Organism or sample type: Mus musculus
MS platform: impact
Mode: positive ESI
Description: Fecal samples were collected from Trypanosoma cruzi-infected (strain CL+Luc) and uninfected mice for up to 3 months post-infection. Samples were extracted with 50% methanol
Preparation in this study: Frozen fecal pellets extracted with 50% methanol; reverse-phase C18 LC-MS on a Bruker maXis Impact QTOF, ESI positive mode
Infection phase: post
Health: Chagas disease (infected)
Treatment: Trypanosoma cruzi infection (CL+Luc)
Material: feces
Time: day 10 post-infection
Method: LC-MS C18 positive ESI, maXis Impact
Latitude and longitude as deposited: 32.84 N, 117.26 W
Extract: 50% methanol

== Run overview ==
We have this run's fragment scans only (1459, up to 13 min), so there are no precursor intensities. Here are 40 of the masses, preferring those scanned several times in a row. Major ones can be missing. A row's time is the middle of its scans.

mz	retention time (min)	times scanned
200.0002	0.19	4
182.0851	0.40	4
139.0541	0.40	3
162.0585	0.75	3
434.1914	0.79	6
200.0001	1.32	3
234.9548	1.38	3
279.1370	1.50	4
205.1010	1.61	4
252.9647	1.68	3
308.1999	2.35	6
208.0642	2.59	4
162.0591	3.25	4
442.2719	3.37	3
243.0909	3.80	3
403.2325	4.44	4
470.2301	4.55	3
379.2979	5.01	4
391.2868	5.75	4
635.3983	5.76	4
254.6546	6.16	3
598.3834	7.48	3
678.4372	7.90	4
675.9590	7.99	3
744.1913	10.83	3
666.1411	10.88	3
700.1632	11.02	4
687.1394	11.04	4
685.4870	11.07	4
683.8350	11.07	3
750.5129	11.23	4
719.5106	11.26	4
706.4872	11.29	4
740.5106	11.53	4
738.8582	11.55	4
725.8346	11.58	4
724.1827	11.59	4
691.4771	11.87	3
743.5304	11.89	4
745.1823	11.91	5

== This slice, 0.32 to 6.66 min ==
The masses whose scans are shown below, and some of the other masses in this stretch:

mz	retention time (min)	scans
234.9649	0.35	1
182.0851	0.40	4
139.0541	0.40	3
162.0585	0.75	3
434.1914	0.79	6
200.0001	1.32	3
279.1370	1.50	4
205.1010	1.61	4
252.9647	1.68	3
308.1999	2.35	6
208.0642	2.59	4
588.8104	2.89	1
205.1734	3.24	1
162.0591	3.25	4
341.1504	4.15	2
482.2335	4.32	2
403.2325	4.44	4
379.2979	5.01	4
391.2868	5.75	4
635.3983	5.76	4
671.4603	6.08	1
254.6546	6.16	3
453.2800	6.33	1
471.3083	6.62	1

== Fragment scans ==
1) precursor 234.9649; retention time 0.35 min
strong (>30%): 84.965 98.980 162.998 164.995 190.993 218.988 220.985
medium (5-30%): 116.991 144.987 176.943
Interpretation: No formula scored well. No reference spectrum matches.

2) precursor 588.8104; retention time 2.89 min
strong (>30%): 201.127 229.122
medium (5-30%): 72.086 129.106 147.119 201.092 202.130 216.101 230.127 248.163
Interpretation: No formula scored well. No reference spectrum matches.

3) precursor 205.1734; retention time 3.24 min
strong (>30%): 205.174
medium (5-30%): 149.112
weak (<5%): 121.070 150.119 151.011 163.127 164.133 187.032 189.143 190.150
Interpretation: Losses from the precursor: C3H6 to 163.127, C4H8 to 149.112. No formula scored well. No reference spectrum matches.

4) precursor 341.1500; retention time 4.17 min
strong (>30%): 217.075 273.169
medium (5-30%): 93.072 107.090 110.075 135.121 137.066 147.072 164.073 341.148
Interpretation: Composition C17H22N2NaO4+; not identified further. This ion alone may not settle the call. Much of the strong signal is not assigned to this ion.

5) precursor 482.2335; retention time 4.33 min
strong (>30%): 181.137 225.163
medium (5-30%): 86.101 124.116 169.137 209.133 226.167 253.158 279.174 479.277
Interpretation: Ion formula probably C26H32N3O6+. This ion alone may not settle the call.
Peaks:
- 209.133 = C16H17+

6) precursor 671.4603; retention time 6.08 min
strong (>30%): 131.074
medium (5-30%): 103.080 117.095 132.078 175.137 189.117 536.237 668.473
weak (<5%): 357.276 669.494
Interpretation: Ion formula probably C33H67O13+. This ion alone may not settle the call. Much of the strong signal is not assigned to this ion.

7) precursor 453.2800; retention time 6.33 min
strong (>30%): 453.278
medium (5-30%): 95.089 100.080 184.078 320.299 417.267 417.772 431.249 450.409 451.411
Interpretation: No formula scored well. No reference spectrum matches.

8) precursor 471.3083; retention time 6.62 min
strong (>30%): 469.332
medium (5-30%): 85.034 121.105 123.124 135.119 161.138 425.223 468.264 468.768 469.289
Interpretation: No formula scored well. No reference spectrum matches.

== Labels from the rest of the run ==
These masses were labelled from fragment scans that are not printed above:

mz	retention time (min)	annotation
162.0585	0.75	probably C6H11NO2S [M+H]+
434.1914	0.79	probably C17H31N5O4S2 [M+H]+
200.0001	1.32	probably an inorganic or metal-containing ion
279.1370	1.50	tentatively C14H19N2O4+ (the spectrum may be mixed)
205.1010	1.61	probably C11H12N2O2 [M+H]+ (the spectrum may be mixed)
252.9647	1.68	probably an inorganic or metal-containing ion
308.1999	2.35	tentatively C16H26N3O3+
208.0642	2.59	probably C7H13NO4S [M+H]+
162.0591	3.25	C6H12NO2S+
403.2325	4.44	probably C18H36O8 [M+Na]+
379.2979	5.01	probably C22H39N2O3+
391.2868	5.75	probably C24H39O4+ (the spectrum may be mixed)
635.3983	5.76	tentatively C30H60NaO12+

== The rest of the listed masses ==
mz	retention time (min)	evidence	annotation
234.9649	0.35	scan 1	unknown
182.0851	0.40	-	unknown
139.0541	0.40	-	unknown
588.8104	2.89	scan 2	unknown
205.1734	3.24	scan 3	unknown
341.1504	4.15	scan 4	probably C17H22N2NaO4+ (the spectrum may be mixed)
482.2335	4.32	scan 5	tentatively C26H32N3O6+
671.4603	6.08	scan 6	tentatively C33H67O13+ (the spectrum may be mixed)
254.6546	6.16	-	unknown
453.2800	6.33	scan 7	unknown
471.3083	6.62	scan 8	unknown